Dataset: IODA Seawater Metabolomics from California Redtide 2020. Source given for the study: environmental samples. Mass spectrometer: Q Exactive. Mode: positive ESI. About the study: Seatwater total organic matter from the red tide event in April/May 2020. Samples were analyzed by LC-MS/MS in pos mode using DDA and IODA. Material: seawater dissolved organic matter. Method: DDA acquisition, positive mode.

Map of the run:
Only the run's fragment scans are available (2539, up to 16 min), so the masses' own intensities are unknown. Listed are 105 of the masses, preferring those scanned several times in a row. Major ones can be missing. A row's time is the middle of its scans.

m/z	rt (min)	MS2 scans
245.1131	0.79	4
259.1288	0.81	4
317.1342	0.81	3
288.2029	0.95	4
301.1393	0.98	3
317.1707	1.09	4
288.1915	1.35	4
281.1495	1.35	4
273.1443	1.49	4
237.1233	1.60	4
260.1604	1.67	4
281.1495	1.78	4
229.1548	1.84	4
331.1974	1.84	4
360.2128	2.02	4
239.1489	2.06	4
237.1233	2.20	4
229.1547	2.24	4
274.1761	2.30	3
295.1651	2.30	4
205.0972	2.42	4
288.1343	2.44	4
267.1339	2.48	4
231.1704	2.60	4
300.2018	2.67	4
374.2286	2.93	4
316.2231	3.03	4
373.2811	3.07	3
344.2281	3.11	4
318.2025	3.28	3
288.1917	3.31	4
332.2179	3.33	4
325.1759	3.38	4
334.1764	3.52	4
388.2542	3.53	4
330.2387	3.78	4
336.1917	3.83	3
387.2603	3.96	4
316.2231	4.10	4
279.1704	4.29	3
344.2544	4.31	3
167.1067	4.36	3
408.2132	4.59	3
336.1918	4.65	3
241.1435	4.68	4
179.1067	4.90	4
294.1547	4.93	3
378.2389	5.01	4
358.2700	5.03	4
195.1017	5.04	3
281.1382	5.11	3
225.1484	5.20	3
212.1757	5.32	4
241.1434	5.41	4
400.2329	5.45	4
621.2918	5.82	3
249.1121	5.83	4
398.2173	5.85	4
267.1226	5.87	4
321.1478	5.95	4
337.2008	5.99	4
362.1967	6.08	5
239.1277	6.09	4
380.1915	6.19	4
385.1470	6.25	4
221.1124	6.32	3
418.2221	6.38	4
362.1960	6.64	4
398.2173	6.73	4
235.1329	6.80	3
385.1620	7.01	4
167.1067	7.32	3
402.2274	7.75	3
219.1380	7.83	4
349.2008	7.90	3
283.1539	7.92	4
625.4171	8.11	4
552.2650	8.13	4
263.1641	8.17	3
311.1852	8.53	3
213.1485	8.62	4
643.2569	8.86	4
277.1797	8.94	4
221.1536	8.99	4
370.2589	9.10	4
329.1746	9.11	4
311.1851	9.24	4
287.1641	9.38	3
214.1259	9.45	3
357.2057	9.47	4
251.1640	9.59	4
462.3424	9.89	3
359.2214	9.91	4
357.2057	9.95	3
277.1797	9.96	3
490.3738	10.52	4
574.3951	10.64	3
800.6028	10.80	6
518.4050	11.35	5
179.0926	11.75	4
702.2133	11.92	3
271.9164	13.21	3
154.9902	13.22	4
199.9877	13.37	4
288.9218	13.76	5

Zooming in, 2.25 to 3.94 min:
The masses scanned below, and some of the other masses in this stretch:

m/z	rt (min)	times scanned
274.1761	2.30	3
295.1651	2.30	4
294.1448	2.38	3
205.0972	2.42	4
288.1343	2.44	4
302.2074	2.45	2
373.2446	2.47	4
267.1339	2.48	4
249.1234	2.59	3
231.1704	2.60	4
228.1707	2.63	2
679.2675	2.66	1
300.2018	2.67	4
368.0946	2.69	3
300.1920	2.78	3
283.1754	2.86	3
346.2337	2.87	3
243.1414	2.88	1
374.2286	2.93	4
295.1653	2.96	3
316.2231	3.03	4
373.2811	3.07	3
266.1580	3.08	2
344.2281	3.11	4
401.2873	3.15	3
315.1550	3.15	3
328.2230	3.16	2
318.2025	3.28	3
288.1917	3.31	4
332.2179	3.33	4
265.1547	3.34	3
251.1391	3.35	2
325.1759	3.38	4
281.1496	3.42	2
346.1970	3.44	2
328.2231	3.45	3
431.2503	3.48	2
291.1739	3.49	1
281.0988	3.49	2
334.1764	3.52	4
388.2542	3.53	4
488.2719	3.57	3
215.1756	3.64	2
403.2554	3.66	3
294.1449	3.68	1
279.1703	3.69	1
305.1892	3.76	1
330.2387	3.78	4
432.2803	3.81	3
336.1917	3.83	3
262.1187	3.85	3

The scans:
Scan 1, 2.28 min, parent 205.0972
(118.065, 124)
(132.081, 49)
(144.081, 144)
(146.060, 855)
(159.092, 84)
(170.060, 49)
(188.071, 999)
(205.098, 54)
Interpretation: C11H12N2O2, seen as [M+H]+. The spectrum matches Tryptophan, NC(Cc1c[nH]c2ccccc12)C(=O)O (MSI level 2). Alternative with the same formula: O=C(O)CNCc1c[nH]c2ccccc12. Compound class: Organoheterocyclic compounds > Indoles and derivatives.
Annotated peaks: 118.065 C8H8N+; 132.081 C9H10N+; 144.081 C10H10N+; 146.060 C9H8NO+; 159.092 C10H11N2+; 170.060 C11H8NO+; 188.071 C11H10NO2+; 205.098 precursor

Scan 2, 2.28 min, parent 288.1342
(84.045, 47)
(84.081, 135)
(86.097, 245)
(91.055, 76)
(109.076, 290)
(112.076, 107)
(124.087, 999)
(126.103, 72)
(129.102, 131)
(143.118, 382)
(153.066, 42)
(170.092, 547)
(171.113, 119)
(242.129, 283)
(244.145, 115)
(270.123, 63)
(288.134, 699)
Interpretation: Composition C15H18N3O3+; not identified further. (p = 0.99). Class: Carboxylic acids and derivatives.
Annotated peaks: 84.045 C4H6NO+; 84.081 C5H10N+; 86.097 C5H12N+; 91.055 C7H7+; 109.076 C6H9N2+; 112.076 C6H10NO+; 124.087 C6H10N3+; 126.103 C6H12N3+; 129.102 C6H13N2O+; 153.066 C7H9N2O2+; 170.092 C7H12N3O2+; 242.129 C14H16N3O+; 244.145 C14H18N3O+; 288.134 precursor

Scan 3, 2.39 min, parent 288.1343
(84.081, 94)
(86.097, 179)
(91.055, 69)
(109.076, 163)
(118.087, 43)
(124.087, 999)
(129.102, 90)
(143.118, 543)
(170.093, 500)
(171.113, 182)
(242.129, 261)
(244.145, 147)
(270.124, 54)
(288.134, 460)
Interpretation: Composition C15H18N3O3+; not identified further. (p = 0.99).
Annotated peaks: 84.081 C5H10N+; 86.097 C5H12N+; 91.055 C7H7+; 109.076 C6H9N2+; 118.087 C5H12NO2+; 124.087 C6H10N3+; 129.102 C6H13N2O+; 170.093 C7H12N3O2+; 242.129 C14H16N3O+; 244.145 C14H18N3O+; 270.124 C15H16N3O2+; 288.134 precursor

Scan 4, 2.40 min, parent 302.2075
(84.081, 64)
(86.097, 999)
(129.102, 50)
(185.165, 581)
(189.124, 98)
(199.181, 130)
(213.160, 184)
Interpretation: Likely formula C14H27N3O4 ([M+H]+, ion C14H28N3O4+). (p = 1.00). Class: Polypeptides.
Annotated peaks: 84.081 C5H10N+; 86.097 C5H12N+; 129.102 C6H13N2O+; 185.165 C10H21N2O+; 189.124 C8H17N2O3+; 199.181 C11H23N2O+; 213.160 C11H21N2O2+

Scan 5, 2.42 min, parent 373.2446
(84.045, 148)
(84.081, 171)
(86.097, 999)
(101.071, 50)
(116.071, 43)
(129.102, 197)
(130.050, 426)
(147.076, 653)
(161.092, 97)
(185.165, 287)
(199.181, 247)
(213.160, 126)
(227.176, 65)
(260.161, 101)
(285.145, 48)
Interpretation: Likely formula C17H32N4O5 ([M+H]+, ion C17H33N4O5+). (p = 0.99).
Annotated peaks: 84.045 C4H6NO+; 84.081 C5H10N+; 86.097 C5H12N+; 101.071 C4H9N2O+; 116.071 C5H10NO2+; 129.102 C6H13N2O+; 130.050 C5H8NO3+; 147.076 C5H11N2O3+; 161.092 C6H13N2O3+; 185.165 C10H21N2O+; 199.181 C11H23N2O+; 213.160 C11H21N2O2+; 227.176 C12H23N2O2+; 260.161 C11H22N3O4+; 285.145 C13H21N2O5+

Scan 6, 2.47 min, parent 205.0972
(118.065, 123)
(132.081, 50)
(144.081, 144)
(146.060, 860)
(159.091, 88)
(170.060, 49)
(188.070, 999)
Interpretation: C11H12N2O2, seen as [M+H]+. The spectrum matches Tryptophan, NC(Cc1c[nH]c2ccccc12)C(=O)O (MSI level 2). The spectrum does not separate it from O=C(O)CNCc1c[nH]c2ccccc12. Class: Organoheterocyclic compounds > Indoles and derivatives.
Annotated peaks: 118.065 C8H8N+; 132.081 C9H10N+; 144.081 C10H10N+; 146.060 C9H8NO+; 159.091 C10H11N2+; 170.060 C11H8NO+; 188.070 C11H10NO2+

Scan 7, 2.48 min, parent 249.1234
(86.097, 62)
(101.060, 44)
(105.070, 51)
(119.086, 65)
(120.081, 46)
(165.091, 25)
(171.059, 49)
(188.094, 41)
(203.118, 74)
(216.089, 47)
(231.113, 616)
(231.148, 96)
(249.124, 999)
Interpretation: Composition C13H17N2O3+; not identified further. (p = 1.00).
Annotated peaks: 86.097 C5H12N+; 101.060 C5H9O2+; 105.070 C8H9+; 119.086 C9H11+; 120.081 C8H10N+; 165.091 C10H13O2+; 203.118 C12H15N2O+; 231.113 C13H15N2O2+; 249.124 precursor

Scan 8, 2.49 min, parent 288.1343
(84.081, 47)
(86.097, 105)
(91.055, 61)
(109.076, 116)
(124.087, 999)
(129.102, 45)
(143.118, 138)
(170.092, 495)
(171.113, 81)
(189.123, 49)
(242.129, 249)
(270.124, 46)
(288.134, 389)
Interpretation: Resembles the [M+H]+ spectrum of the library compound (O=C(Cc1ccccc1)NC(Cc1cnc[nH]1)C(=O)O, m/z 274.1186); the precursor differs by +CH2. 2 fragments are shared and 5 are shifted. Ion C15H18N3O3+, neutral C15H17N3O3. Probably one more CH2 (methylated form or homolog); the site is not known. The scaffold is a hypothesis.
Annotated peaks: 91.055 C7H7+; 109.076 C6H9N2+; 124.087 C6H10N3+; 170.092 C7H12N3O2+; 242.129 C14H16N3O+; 270.124 C15H16N3O2+; 288.134 precursor

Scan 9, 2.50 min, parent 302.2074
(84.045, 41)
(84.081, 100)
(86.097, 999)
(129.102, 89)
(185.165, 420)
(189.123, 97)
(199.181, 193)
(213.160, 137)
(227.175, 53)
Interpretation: Likely formula C14H27N3O4 ([M+H]+, ion C14H28N3O4+). (p = 1.00). Class: Polypeptides.
Annotated peaks: 84.045 C4H6NO+; 84.081 C5H10N+; 86.097 C5H12N+; 129.102 C6H13N2O+; 185.165 C10H21N2O+; 189.123 C8H17N2O3+; 199.181 C11H23N2O+; 213.160 C11H21N2O2+; 227.175 C12H23N2O2+

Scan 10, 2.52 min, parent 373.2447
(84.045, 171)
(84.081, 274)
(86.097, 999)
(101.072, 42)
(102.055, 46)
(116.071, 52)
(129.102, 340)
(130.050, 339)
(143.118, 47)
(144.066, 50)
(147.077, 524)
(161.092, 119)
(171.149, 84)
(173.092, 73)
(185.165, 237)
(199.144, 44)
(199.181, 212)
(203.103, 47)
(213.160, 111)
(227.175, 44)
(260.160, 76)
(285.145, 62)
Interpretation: Likely formula C17H32N4O5 ([M+H]+, ion C17H33N4O5+). (p = 0.99).
Annotated peaks: 84.045 C4H6NO+; 84.081 C5H10N+; 86.097 C5H12N+; 101.072 C4H9N2O+; 102.055 C4H8NO2+; 116.071 C5H10NO2+; 129.102 C6H13N2O+; 130.050 C5H8NO3+; 143.118 C7H15N2O+; 144.066 C6H10NO3+; 147.077 C5H11N2O3+; 161.092 C6H13N2O3+; 171.149 C9H19N2O+; 173.092 C7H13N2O3+; 185.165 C10H21N2O+; 199.144 C10H19N2O2+; 199.181 C11H23N2O+; 203.103 C8H15N2O4+; 213.160 C11H21N2O2+; 227.175 C12H23N2O2+; 260.160 C11H22N3O4+; 285.145 C13H21N2O5+

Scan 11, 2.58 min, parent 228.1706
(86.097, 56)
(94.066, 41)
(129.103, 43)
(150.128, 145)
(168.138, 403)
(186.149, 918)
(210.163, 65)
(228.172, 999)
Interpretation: Tentative composition C11H22N3O2+. (p = 0.80).
Annotated peaks: 86.097 C5H12N+; 94.066 C6H8N+; 129.103 C6H13N2O+; 150.128 C10H16N+; 168.138 C10H18NO+; 186.149 C10H20NO2+; 228.172 precursor

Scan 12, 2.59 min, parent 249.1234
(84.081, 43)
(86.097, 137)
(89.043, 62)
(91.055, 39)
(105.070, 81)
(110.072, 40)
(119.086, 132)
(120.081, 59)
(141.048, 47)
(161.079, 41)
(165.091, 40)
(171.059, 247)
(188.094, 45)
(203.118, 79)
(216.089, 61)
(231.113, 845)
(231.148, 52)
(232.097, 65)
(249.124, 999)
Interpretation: Composition C13H17N2O3+; not identified further. (p = 0.95).
Annotated peaks: 84.081 C5H10N+; 86.097 C5H12N+; 91.055 C7H7+; 105.070 C8H9+; 119.086 C9H11+; 120.081 C8H10N+; 165.091 C10H13O2+; 203.118 C12H15N2O+; 231.113 C13H15N2O2+; 232.097 C13H14NO3+; 249.124 precursor

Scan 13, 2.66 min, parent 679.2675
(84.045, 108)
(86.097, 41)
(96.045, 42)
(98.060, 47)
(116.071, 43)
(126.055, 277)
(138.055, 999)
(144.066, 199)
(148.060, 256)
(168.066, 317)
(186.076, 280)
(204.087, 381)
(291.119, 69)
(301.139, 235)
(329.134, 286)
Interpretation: Neutral formula C27H42N4O16 ([M+H]+); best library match (NAG)(anNAM)-Ae, SMILES CC(=O)NC1C(OC2C3COC(O3)C(NC(C)=O)C2OC(C)C(=O)NC(C)C(=O)NC(CCC(=O)O)C(=O)O)OC(CO)C(O)C1O.
Annotated peaks: 84.045 C4H6NO+; 96.045 C5H6NO+; 98.060 C5H8NO+; 116.071 C5H10NO2+; 126.055 C6H8NO2+; 138.055 C7H8NO2+; 144.066 C6H10NO3+; 148.060 C5H10NO4+ (*NC(CCC(=O)O)C(=O)O); 168.066 C8H10NO3+; 186.076 C8H12NO4+; 204.087 C8H14NO5+ HexNAc oxonium; 291.119 C11H19N2O7+ (*OC(C)C(=O)NC(C)C(=O)NC(CCC(=O)O)C(=O)O); 301.139 C13H21N2O6+; 329.134 C14H21N2O7+

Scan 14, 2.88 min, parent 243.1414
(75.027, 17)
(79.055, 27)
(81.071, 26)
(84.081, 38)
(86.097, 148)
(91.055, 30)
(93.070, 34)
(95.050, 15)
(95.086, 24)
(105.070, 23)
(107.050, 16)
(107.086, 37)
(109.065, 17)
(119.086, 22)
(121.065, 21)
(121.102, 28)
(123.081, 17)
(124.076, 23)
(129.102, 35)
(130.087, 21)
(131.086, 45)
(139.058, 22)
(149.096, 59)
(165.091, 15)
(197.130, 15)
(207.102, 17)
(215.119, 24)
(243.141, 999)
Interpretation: Fragments with one fitting formula: 130.087 C6H12NO2+, 129.102 C6H13N2O+, 123.081 C8H11O+, 109.065 C7H9O+, 107.086 C8H11+, 95.086 C7H11+, 95.050 C6H7O+, 93.070 C7H9+.

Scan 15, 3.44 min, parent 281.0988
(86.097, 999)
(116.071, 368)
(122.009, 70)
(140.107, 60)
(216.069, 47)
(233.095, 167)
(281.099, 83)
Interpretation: Likely formula C10H20N2O3S2 ([M+H]+, ion C10H21N2O3S2+). (p = 0.97). Class: Carboxylic acids and derivatives.
Chance of each structure for C10H20N2O3S2 [M+H]+: 0.15 CCC(C)C(NC(=O)C(N)CSSC)C(=O)O (in silico); 0.05 CSSCC(N)C(=O)NC(CC(C)C)C(=O)O (in silico); 0.80 something else
Annotated peaks: 86.097 C5H12N+; 116.071 C5H10NO2+; 122.009 C3H8NS2+; 140.107 C8H14NO+; 216.069 C9H14NO3S+; 233.095 C9H17N2O3S+; 281.099 precursor

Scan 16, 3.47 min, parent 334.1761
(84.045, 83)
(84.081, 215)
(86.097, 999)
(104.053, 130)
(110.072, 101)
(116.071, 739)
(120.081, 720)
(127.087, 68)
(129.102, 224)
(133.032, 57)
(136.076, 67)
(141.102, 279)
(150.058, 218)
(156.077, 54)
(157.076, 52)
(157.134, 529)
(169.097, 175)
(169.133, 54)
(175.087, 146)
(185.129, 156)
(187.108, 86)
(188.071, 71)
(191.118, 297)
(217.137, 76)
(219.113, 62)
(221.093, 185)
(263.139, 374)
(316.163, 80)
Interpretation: Tentative composition C17H24N3O4+. (p = 0.54).
Chance of each structure for C17H23N3O4 [M+H]+: 0.11 Ala-Phe-Pro, CC(N)C(=O)NC(Cc1ccccc1)C(=O)N1CCCC1C(=O)O; 0.04 Phe-Ala-Pro, CC(NC(=O)C(N)Cc1ccccc1)C(=O)N1CCCC1C(=O)O; 0.85 something else
Annotated peaks: 84.045 C4H6NO+; 84.081 C5H10N+; 86.097 C5H12N+; 110.072 C5H8N3+; 116.071 C5H10NO2+; 120.081 C8H10N+; 127.087 C6H11N2O+; 129.102 C6H13N2O+; 136.076 C8H10NO+; 141.102 C7H13N2O+; 156.077 C6H10N3O2+; 157.076 C10H9N2+; 157.134 C8H17N2O+; 169.097 C8H13N2O2+; 169.133 C9H17N2O+; 175.087 C10H11N2O+; 185.129 C9H17N2O2+; 187.108 C8H15N2O3+; 188.071 C11H10NO2+; 191.118 C11H15N2O+; 219.113 C12H15N2O2+; 221.093 C11H13N2O3+; 263.139 C14H19N2O3+

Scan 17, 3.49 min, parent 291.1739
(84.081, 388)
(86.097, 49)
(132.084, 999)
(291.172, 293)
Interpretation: Likely formula C13H26N2O3S ([M+H]+, ion C13H27N2O3S+). (p = 0.98).
Annotated peaks: 84.081 C5H10N+; 86.097 C5H12N+; 132.084 C6H14NS+; 291.172 precursor

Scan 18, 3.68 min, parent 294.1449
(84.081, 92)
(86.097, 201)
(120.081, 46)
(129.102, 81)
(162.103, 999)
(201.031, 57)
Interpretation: Likely formula C14H19N3O4 ([M+H]+, ion C14H20N3O4+). (p = 0.89).
Annotated peaks: 84.081 C5H10N+; 86.097 C5H12N+; 120.081 C8H10N+; 129.102 C6H13N2O+; 162.103 C9H12N3+

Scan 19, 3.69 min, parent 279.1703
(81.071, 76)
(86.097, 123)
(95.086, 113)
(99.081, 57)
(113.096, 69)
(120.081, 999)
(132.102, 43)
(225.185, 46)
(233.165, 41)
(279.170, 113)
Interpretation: [M+H]+ of C15H22N2O3; a weak lead is H-Phe-Leu-OH, CC(C)CC(NC(=O)C(N)Cc1ccccc1)C(=O)O or something close to it. (p = 0.52). Class: Carboxylic acids and derivatives.
Annotated peaks: 81.071 C6H9+; 86.097 C5H12N+; 95.086 C7H11+; 99.081 C6H11O+; 113.096 C7H13O+; 120.081 C8H10N+; 132.102 C6H14NO2+; 233.165 C14H21N2O+; 279.170 precursor

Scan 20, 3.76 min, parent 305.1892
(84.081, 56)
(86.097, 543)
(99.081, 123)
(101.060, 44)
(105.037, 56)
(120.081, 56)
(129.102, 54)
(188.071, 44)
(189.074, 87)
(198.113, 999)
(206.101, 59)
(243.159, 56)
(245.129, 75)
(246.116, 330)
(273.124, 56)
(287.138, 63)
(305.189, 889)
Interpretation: Precursor loses C3H9N to 246.116. Fragments with one fitting formula: 129.102 C6H13N2O+, 99.081 C6H11O+, 86.097 C5H12N+, 84.081 C5H10N+. Tentative formulas, best first: C14H29N2O3S+, score 0.37.

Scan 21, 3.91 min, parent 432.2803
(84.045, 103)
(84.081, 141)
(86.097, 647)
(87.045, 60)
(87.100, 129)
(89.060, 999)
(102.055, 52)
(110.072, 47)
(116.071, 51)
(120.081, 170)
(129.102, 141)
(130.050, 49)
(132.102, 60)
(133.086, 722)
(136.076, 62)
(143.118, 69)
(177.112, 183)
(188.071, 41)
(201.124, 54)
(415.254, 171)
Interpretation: Composition C18H42NO10+; not identified further. (p = 1.00). Class: Organooxygen compounds.
Annotated peaks: 87.045 C4H7O2+; 89.060 C4H9O2+; 177.112 C8H17O4+; 188.071 C11H10NO2+; 415.254 C18H39O10+

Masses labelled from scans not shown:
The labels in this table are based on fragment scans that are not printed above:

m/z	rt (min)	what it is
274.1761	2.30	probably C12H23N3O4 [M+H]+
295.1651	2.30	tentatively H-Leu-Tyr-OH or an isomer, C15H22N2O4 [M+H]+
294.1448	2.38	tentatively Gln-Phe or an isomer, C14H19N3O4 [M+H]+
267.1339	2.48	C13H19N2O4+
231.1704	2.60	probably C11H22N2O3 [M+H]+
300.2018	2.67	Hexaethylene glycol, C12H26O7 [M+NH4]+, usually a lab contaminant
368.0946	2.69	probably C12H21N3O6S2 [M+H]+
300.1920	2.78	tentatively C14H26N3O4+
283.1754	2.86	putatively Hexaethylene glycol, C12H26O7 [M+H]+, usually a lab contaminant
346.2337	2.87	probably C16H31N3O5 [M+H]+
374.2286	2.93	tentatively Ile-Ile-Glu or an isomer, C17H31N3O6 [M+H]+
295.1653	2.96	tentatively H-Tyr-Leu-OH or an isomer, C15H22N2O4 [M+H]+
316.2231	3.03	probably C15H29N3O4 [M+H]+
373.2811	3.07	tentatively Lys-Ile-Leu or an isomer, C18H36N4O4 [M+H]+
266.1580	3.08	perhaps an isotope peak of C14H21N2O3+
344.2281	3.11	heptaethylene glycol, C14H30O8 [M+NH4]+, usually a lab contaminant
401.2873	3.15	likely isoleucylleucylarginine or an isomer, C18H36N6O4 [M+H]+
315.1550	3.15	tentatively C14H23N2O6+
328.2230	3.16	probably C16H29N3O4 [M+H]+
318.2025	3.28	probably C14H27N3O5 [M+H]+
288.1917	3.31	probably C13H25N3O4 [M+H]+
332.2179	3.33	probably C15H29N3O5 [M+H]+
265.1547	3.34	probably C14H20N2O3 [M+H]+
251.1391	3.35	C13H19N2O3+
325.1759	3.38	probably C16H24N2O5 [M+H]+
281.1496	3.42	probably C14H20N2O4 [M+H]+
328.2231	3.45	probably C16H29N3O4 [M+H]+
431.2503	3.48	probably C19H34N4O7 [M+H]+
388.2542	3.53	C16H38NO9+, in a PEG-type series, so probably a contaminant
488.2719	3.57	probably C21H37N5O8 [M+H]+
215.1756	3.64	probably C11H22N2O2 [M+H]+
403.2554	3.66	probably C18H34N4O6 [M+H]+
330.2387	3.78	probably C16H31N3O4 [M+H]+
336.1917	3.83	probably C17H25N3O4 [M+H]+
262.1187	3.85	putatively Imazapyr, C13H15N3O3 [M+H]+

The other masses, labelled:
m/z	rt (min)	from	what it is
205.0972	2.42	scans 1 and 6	putatively Tryptophan or an isomer, C11H12N2O2 [M+H]+
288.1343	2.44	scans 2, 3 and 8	probably C15H17N3O3 [M+H]+
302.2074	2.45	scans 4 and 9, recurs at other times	probably C14H27N3O4 [M+H]+ (perhaps background, or a peak's tail)
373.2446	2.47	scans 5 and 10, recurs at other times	probably C17H32N4O5 [M+H]+ (perhaps background, or a peak's tail)
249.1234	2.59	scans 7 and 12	C13H17N2O3+
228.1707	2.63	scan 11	tentatively C11H22N3O2+
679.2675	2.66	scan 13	putatively (NAG)(anNAM)-Ae, C27H42N4O16 [M+H]+
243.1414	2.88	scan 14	unknown
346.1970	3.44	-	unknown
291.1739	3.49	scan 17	probably C13H26N2O3S [M+H]+
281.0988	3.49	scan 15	probably C10H20N2O3S2 [M+H]+
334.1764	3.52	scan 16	tentatively C17H24N3O4+
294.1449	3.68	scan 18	probably C14H19N3O4 [M+H]+
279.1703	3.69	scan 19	tentatively H-Phe-Leu-OH or an isomer, C15H22N2O3 [M+H]+
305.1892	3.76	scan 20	unknown
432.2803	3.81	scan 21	C18H42NO10+, in a PEG-type series, so probably a contaminant